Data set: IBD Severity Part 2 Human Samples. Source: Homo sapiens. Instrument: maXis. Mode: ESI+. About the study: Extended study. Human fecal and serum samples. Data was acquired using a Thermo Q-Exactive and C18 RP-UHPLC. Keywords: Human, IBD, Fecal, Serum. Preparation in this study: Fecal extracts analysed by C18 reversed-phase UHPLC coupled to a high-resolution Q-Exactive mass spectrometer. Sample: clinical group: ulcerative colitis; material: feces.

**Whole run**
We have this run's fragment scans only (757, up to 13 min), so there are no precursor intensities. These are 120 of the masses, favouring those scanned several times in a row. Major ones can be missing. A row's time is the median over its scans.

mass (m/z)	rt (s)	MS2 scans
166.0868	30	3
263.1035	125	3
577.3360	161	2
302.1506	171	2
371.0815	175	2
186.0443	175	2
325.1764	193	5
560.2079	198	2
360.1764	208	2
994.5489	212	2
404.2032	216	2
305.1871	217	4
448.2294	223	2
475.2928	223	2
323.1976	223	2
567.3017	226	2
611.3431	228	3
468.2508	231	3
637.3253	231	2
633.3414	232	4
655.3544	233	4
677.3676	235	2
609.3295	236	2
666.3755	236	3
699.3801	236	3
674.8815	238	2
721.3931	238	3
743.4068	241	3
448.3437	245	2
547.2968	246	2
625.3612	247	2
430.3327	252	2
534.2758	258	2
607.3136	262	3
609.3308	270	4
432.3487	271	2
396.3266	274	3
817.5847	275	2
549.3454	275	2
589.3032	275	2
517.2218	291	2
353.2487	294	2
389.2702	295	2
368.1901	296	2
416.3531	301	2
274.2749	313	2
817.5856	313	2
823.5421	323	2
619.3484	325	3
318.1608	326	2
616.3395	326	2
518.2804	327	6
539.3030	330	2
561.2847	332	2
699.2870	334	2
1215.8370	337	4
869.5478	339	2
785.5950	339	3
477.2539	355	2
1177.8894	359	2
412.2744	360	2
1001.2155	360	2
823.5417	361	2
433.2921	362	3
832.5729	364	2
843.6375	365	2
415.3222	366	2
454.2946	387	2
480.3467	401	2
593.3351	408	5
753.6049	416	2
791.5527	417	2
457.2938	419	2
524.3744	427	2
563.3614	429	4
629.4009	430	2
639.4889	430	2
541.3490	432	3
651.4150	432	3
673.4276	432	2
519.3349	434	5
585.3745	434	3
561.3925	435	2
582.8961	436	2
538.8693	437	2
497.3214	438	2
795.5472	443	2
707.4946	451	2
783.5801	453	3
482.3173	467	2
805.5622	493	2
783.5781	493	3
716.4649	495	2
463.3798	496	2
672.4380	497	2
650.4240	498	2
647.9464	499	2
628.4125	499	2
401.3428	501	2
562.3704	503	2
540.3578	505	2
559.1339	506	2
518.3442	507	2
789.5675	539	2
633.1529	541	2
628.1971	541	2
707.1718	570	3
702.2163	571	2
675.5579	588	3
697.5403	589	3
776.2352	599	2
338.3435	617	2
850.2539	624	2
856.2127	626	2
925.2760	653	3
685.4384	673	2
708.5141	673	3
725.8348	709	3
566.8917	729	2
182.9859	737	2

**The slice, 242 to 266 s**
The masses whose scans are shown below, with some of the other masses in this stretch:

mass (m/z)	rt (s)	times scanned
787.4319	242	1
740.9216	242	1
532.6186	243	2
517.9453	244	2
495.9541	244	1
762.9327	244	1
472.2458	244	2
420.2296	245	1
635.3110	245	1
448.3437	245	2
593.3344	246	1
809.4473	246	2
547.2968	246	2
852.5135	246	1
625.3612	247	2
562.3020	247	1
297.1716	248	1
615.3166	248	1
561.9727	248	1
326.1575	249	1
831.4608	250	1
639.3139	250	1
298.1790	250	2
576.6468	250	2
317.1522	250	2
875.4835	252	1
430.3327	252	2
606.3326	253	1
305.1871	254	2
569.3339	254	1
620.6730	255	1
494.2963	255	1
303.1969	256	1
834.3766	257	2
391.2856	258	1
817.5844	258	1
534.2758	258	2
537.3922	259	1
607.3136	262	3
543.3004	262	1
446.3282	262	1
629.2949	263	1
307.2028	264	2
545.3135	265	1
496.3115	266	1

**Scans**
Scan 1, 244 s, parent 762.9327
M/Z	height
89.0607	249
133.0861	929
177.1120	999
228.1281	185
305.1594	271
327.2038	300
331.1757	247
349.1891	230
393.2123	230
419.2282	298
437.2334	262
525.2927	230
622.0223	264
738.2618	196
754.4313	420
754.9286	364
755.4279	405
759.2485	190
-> Fragments with one fitting formula: 133.0861 C6H13O3+. Commonly read as 133.0861 (polyethylene glycol unit), though other structures fit.

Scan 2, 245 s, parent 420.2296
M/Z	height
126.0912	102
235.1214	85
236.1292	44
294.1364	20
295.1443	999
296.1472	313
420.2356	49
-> Tentative composition C25H30N3O3+.
Assigned peaks: 295.1443 C18H19N2O2+; 126.0912 C7H12NO+

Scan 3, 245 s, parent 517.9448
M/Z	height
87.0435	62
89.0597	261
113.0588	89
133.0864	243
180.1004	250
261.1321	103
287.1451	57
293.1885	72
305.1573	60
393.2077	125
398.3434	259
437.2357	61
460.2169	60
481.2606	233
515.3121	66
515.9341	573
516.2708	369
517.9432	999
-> Fragments with one fitting formula: 133.0864 C6H13O3+, 89.0597 C4H9O2+, 87.0435 C4H7O2+. Commonly read as 133.0864 (polyethylene glycol unit), 89.0597 (polyethylene glycol unit), though other structures fit.

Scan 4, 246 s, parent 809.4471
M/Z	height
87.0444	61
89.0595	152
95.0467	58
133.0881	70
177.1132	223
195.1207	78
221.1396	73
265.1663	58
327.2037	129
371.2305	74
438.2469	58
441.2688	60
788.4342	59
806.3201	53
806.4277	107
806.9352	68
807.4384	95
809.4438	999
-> Fragments with one fitting formula: 89.0595 C4H9O2+, 87.0444 C4H7O2+. Commonly read as 89.0595 (polyethylene glycol unit), though other structures fit.

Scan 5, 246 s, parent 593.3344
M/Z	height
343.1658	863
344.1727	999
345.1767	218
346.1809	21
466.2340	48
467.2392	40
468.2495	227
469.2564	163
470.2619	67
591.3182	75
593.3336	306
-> Ion C33H45N4O6+, likely [M+H]+ of C33H44N4O6; structure open. Class: Tetrapyrroles and derivatives.
Assigned peaks: 593.3336 C33H45N4O6+ precursor; 469.2564 C26H35N3O5+•; 468.2495 C26H34N3O5+; 466.2340 C26H32N3O5+; 344.1727 C19H24N2O4+•; 343.1658 C19H23N2O4+
Chance of each structure for C33H44N4O6 [M+H]+: 12% CCC1=C(C)C(=O)NC1CC1=NC(=Cc2[nH]c(CC3NC(=O)C(CC)C3C)c(C)c2CCC(=O)O)C(CCC(=O)O)=C1C (in silico); 4% CCC=C(C)C(Cc1[nH]c(C=C2N=C(CC3NC(=O)C(C)=C3CC)C(C)=C2CCC(=O)O)c(CCC(=O)O)c1C)NC=O; 84% not listed

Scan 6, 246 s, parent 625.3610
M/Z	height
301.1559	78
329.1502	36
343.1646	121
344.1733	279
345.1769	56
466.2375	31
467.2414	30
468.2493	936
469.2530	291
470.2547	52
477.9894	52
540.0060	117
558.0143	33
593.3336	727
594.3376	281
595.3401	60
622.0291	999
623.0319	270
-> Ion C34H49N4O7+, likely [M+H]+ of C34H48N4O7; structure open. Class: Tetrapyrroles and derivatives.
Assigned peaks: 593.3336 C33H45N4O6+; 468.2493 C26H34N3O5+; 344.1733 C19H24N2O4+•; 343.1646 C19H23N2O4+

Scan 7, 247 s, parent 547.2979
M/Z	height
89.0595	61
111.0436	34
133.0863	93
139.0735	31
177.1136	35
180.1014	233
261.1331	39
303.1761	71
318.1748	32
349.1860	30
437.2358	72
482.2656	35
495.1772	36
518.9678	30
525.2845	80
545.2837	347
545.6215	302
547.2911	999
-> Fragments with one fitting formula: 133.0863 C6H13O3+, 111.0436 C6H7O2+, 89.0595 C4H9O2+. Commonly read as 133.0863 (polyethylene glycol unit), 89.0595 (polyethylene glycol unit), though other structures fit.

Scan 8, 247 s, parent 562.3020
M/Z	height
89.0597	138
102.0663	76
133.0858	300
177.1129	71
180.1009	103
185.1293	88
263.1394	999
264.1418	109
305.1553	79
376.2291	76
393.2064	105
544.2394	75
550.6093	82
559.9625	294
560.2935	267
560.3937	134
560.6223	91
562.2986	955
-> Fragments with one fitting formula: 133.0858 C6H13O3+, 102.0663 C3H8N3O+, 89.0597 C4H9O2+. Commonly read as 133.0858 (polyethylene glycol unit), though other structures fit.

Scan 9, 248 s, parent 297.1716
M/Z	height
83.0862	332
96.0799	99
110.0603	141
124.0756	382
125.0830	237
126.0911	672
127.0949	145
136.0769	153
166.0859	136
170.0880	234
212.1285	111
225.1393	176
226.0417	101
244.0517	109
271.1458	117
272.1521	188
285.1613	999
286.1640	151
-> Fragments with one fitting formula: 126.0911 C7H12NO+, 124.0756 C7H10NO+, 110.0603 C6H8NO+.

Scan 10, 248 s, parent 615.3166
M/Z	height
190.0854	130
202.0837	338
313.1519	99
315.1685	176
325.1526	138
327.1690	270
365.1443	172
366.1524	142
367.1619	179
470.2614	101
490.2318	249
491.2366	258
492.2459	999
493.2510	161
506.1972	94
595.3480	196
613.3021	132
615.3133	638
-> Appears at about the same time as scan 5, and together they fit one molecule, C33H44N4O6, as [M+H]+ there and [M+Na]+ here. Tentatively Urobilinogen, CCC1=C(C)C(Cc2[nH]c(Cc3[nH]c(CC4NC(=O)C(C)=C4CC)c(C)c3CCC(=O)O)c(CCC(=O)O)c2C)NC1=O (C33H44N4O6, [M+Na]+).
Assigned peaks: 615.3133 C33H44N4NaO6+ precursor; 492.2459 C26H35N3NaO5+; 490.2318 C26H33N3NaO5+; 470.2614 C24H37N3NaO5+; 366.1524 C16H22N4O6+•; 325.1526 C17H22N2NaO3+; 315.1685 C16H24N2NaO3+; 313.1519 C16H22N2NaO3+; 202.0837 C10H13NNaO2+; 190.0854 C11H12NO2+
Chance of each structure for C33H44N4O6 [M+Na]+: 52% Urobilinogen, CCC1=C(C)C(Cc2[nH]c(Cc3[nH]c(CC4NC(=O)C(C)=C4CC)c(C)c3CCC(=O)O)c(CCC(=O)O)c2C)NC1=O; 7% CCC1=C(C)C(Cc2[nH]c(Cc3[nH]c(CC4NC(=O)C(CC)=C4C)c(C)c3CCC(=O)O)c(CCC(=O)O)c2C)NC1=O; 41% not listed

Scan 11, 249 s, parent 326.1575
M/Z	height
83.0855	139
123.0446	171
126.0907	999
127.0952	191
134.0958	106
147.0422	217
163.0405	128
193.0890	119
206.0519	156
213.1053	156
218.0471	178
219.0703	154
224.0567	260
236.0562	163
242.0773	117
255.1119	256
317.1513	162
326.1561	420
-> Fragments with one fitting formula: 123.0446 C7H7O2+, 83.0855 C6H11+.

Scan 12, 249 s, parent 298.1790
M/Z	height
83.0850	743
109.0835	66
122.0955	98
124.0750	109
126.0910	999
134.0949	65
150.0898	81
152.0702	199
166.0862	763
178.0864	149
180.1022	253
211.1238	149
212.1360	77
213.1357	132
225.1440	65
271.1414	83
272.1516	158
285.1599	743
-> Fragments with one fitting formula: 152.0702 C8H10NO2+, 126.0910 C7H12NO+, 83.0850 C6H11+.

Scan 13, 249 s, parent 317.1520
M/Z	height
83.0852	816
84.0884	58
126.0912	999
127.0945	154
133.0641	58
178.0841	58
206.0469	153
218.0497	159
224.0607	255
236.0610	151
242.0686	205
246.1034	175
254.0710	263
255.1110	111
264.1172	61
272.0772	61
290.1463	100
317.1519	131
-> Fragments with one fitting formula: 126.0912 C7H12NO+, 83.0852 C6H11+.

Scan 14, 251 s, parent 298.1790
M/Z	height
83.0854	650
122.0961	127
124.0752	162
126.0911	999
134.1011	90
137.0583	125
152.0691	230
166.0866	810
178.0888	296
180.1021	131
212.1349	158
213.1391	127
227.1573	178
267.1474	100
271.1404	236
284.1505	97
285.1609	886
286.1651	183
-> Fragments with one fitting formula: 166.0866 C9H12NO2+, 126.0911 C7H12NO+, 122.0961 C8H12N+, 83.0854 C6H11+.

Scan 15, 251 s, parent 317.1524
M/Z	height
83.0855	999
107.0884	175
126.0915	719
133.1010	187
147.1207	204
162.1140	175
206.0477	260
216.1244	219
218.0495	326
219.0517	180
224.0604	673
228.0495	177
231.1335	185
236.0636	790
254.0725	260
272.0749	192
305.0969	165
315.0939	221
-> Fragments with one fitting formula: 133.1010 C10H13+, 126.0915 C7H12NO+, 83.0855 C6H11+.

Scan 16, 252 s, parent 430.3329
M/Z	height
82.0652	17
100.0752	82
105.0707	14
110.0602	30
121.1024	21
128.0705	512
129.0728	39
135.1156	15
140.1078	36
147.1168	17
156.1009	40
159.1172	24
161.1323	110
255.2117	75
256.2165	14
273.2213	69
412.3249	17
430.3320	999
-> Ion C27H44NO3+, likely [M+H]+ of C27H43NO3; structure open.
Assigned peaks: 430.3320 C27H44NO3+ precursor; 273.2213 C19H29O+; 255.2117 C19H27+; 161.1323 C12H17+; 159.1172 C12H15+; 156.1009 C8H14NO2+; 140.1078 C8H14NO+; 128.0705 C6H10NO2+; 110.0602 C6H8NO+; 100.0752 C5H10NO+

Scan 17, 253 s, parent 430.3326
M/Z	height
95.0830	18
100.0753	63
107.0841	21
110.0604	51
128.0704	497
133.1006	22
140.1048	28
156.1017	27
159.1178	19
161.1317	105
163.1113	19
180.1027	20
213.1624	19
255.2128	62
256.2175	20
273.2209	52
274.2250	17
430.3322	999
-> Ion C27H44NO3+, likely [M+H]+ of C27H43NO3; structure open.
Assigned peaks: 430.3322 C27H44NO3+ precursor; 273.2209 C19H29O+; 180.1027 C10H14NO2+; 161.1317 C12H17+; 156.1017 C8H14NO2+; 133.1006 C10H13+; 128.0704 C6H10NO2+; 110.0604 C6H8NO+; 100.0753 C5H10NO+

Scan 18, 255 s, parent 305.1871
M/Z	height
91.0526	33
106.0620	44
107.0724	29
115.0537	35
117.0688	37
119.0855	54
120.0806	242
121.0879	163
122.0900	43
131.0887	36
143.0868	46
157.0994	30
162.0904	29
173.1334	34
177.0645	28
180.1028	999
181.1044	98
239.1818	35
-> Fragments with one fitting formula: 120.0806 C8H10N+, 119.0855 C9H11+. Commonly read as 120.0806 (phenylalanine immonium), though other structures fit.

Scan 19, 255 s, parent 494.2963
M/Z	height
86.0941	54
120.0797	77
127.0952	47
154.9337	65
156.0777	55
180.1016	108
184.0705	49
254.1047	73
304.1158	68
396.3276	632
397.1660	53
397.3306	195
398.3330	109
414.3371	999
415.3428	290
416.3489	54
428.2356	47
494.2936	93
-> Ion C27H44NO5S+, likely [M+H]+ of C27H43NO5S; structure open.

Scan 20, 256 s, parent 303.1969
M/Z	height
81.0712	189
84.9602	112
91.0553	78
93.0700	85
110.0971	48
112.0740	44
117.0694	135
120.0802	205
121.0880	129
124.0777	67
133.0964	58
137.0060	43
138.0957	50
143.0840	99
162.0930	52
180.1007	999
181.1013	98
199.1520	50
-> Fragments with one fitting formula: 117.0694 C9H9+, 93.0700 C7H9+.

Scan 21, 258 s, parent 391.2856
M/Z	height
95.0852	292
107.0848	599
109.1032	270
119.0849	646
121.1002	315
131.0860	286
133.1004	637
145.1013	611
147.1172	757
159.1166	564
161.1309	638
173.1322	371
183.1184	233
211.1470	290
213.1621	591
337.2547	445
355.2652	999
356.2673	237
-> Ion C24H39O4+, likely [M+H]+ of C24H38O4; structure open.
Assigned peaks: 173.1322 C13H17+; 159.1166 C12H15+; 147.1172 C11H15+; 145.1013 C11H13+; 133.1004 C10H13+; 131.0860 C10H11+; 121.1002 C9H13+; 119.0849 C9H11+; 107.0848 C8H11+; 95.0852 C7H11+
Chance of each structure: 16% CC(CCC(=O)O)C1CCC2C3CC(=O)C4CC(O)CCC4(C)C3CCC12C as [M+H]+; 6% 3beta,7beta-Dihydroxychol-5-en-24-oic Acid, CC(CCC(=O)O)C1CCC2C3C(O)C=C4CC(O)CCC4(C)C3CCC12C as [M+H]+; 4% Muricholic acid, CC(CCC(=O)O)C1CCC2C3C(O)C(O)C4CC(O)CCC4(C)C3CCC12C as [M+H-H2O]+; 4% 12alpha-hydroxy-3-oxo-5beta-cholan-24-oate, CC(CCC(=O)O)C1CCC2C3CCC4CC(=O)CCC4(C)C3CC(O)C12C as [M+H]+; 70% not listed

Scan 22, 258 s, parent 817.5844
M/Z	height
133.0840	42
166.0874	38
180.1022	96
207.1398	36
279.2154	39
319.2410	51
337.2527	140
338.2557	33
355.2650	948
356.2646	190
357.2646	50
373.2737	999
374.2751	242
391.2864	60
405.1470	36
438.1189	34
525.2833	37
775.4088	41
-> The ion is C48H81O10+. This scan alone may not settle the call.

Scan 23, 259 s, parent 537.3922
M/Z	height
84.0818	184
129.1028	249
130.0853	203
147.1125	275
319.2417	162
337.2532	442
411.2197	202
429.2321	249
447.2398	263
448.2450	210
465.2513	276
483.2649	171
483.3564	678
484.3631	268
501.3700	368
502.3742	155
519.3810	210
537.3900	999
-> Ion C30H53N2O6+, likely [M+H]+ of C30H52N2O6; structure open.

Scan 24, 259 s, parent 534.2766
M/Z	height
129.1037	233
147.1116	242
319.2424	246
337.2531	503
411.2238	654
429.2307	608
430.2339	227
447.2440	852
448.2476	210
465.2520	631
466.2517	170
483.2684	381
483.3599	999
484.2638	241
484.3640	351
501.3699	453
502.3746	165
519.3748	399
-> No annotation.

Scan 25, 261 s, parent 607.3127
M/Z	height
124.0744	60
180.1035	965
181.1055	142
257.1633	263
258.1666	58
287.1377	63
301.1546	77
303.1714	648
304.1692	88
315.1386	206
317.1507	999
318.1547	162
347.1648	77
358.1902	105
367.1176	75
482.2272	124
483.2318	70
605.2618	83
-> Tentative composition C33H43N4O7+. This scan alone may not settle the call.

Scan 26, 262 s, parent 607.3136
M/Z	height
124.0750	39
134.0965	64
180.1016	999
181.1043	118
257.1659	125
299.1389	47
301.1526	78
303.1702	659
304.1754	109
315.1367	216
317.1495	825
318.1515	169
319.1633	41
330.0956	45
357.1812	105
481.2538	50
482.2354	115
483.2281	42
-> Ion C33H43N4O7+, likely [M+H]+ of C33H42N4O7; structure open.
Assigned peaks: 483.2281 C30H31N2O4+; 357.1812 C20H25N2O4+; 317.1495 C17H21N2O4+; 315.1367 C20H17N3O+•; 303.1702 C17H23N2O3+; 299.1389 C17H19N2O3+; 180.1016 C10H14NO2+; 134.0965 C9H12N+

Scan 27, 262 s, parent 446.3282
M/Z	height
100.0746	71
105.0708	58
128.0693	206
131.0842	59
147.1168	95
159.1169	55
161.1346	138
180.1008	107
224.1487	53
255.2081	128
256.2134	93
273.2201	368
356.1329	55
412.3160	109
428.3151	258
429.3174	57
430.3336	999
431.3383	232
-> Tentative composition C27H44NO4+. This scan alone may not settle the call.

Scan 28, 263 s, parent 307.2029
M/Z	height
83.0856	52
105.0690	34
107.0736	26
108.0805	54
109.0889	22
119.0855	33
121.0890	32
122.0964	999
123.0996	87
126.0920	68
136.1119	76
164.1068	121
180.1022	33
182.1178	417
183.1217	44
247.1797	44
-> Tentative composition C17H27N2O3+.
Assigned peaks: 247.1797 C15H23N2O+; 182.1178 C10H16NO2+; 164.1068 C10H14NO+; 136.1119 C9H14N+; 126.0920 C7H12NO+; 122.0964 C8H12N+; 108.0805 C7H10N+; 83.0856 C6H11+

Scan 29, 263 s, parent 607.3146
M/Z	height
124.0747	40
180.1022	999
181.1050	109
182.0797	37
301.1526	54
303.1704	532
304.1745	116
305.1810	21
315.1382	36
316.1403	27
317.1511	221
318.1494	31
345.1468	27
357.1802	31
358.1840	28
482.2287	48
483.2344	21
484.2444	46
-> Ion C33H43N4O7+, likely [M+H]+ of C33H42N4O7; structure open. Class: Tetrapyrroles and derivatives.
Assigned peaks: 484.2444 C26H34N3O6+; 482.2287 C26H32N3O6+; 317.1511 C20H19N3O+•; 303.1704 C17H23N2O3+; 180.1022 C10H14NO2+

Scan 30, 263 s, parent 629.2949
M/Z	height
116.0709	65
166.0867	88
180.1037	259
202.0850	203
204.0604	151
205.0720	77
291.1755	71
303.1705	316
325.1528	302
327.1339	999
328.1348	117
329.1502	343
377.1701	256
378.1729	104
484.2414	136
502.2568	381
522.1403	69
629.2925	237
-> Elutes with scan 26, and the two masses fit one molecule, C33H42N4O7, as [M+H]+ there and [M+Na]+ here. The ion is then C33H42N4NaO7+.
Assigned peaks: 629.2925 C33H42N4NaO7+ precursor; 502.2568 C29H37NNaO5+; 484.2414 C24H35N3NaO6+; 377.1701 C19H25N2O6+; 327.1339 C18H19N2O4+; 325.1528 C17H22N2NaO3+; 303.1705 C17H23N2O3+; 205.0720 C9H9N4O2+; 202.0850 C10H10N4O+•; 166.0867 C9H12NO2+; 116.0709 C5H10NO2+

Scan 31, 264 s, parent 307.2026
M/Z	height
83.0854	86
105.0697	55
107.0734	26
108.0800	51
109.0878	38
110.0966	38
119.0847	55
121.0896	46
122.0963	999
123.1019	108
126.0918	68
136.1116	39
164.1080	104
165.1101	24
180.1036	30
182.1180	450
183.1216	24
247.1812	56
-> Tentative composition C17H27N2O3+.
Assigned peaks: 247.1812 C15H23N2O+; 182.1180 C10H16NO2+; 126.0918 C7H12NO+; 122.0963 C8H12N+; 119.0847 C9H11+; 108.0800 C7H10N+; 105.0697 C8H9+; 83.0854 C6H11+

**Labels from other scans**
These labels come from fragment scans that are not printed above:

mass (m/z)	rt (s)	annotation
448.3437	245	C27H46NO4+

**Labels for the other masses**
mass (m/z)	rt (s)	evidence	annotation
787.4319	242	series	likely an ethoxylated polymer, in a series with steps of C2H4O
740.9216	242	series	likely an ethoxylated polymer, in a series with steps of C2H4O
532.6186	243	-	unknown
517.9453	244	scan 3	unknown
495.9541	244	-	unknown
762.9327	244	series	likely an ethoxylated polymer, in a series with steps of C2H4O
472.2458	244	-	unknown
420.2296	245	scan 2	tentatively C25H30N3O3+
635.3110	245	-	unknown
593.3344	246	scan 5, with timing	probably [M+H]+ of the molecule that gives 615.3166 (tentatively Urobilinogen)
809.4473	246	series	likely an ethoxylated polymer, in a series with steps of C2H4O
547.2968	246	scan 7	unknown
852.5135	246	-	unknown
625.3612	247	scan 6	probably C34H48N4O7 [M+H]+
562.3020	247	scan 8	unknown
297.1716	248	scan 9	unknown
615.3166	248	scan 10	tentatively Urobilinogen, C33H44N4O6 [M+Na]+
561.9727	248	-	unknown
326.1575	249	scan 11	unknown
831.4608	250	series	likely an ethoxylated polymer, in a series with steps of C2H4O
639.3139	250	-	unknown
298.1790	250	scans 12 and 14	unknown
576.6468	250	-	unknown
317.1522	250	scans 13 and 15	unknown
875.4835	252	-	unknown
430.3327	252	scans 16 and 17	probably C27H43NO3 [M+H]+
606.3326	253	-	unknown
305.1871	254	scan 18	unknown
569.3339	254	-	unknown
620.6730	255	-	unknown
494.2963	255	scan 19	probably C27H43NO5S [M+H]+
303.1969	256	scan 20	unknown
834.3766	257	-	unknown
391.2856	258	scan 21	probably C24H38O4 [M+H]+
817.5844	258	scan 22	probably C48H81O10+
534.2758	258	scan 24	unknown
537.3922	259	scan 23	probably C30H52N2O6 [M+H]+
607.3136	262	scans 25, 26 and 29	probably C33H42N4O7 [M+H]+
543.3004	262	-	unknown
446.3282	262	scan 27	tentatively C27H44NO4+
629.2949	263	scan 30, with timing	probably [M+Na]+ of the molecule that gives 607.3136 (C33H42N4O7)
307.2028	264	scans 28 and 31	tentatively C17H27N2O3+
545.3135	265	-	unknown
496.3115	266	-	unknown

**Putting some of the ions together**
- At 248 s, 2 masses probably come from one molecule, tentatively Urobilinogen (C33H44N4O6): 615.3166 [M+Na]+ and 593.3344 [M+H]+.
- At 262 s, 2 masses probably come from one molecule, C33H42N4O7: 607.3136 [M+H]+ and 629.2949 [M+Na]+.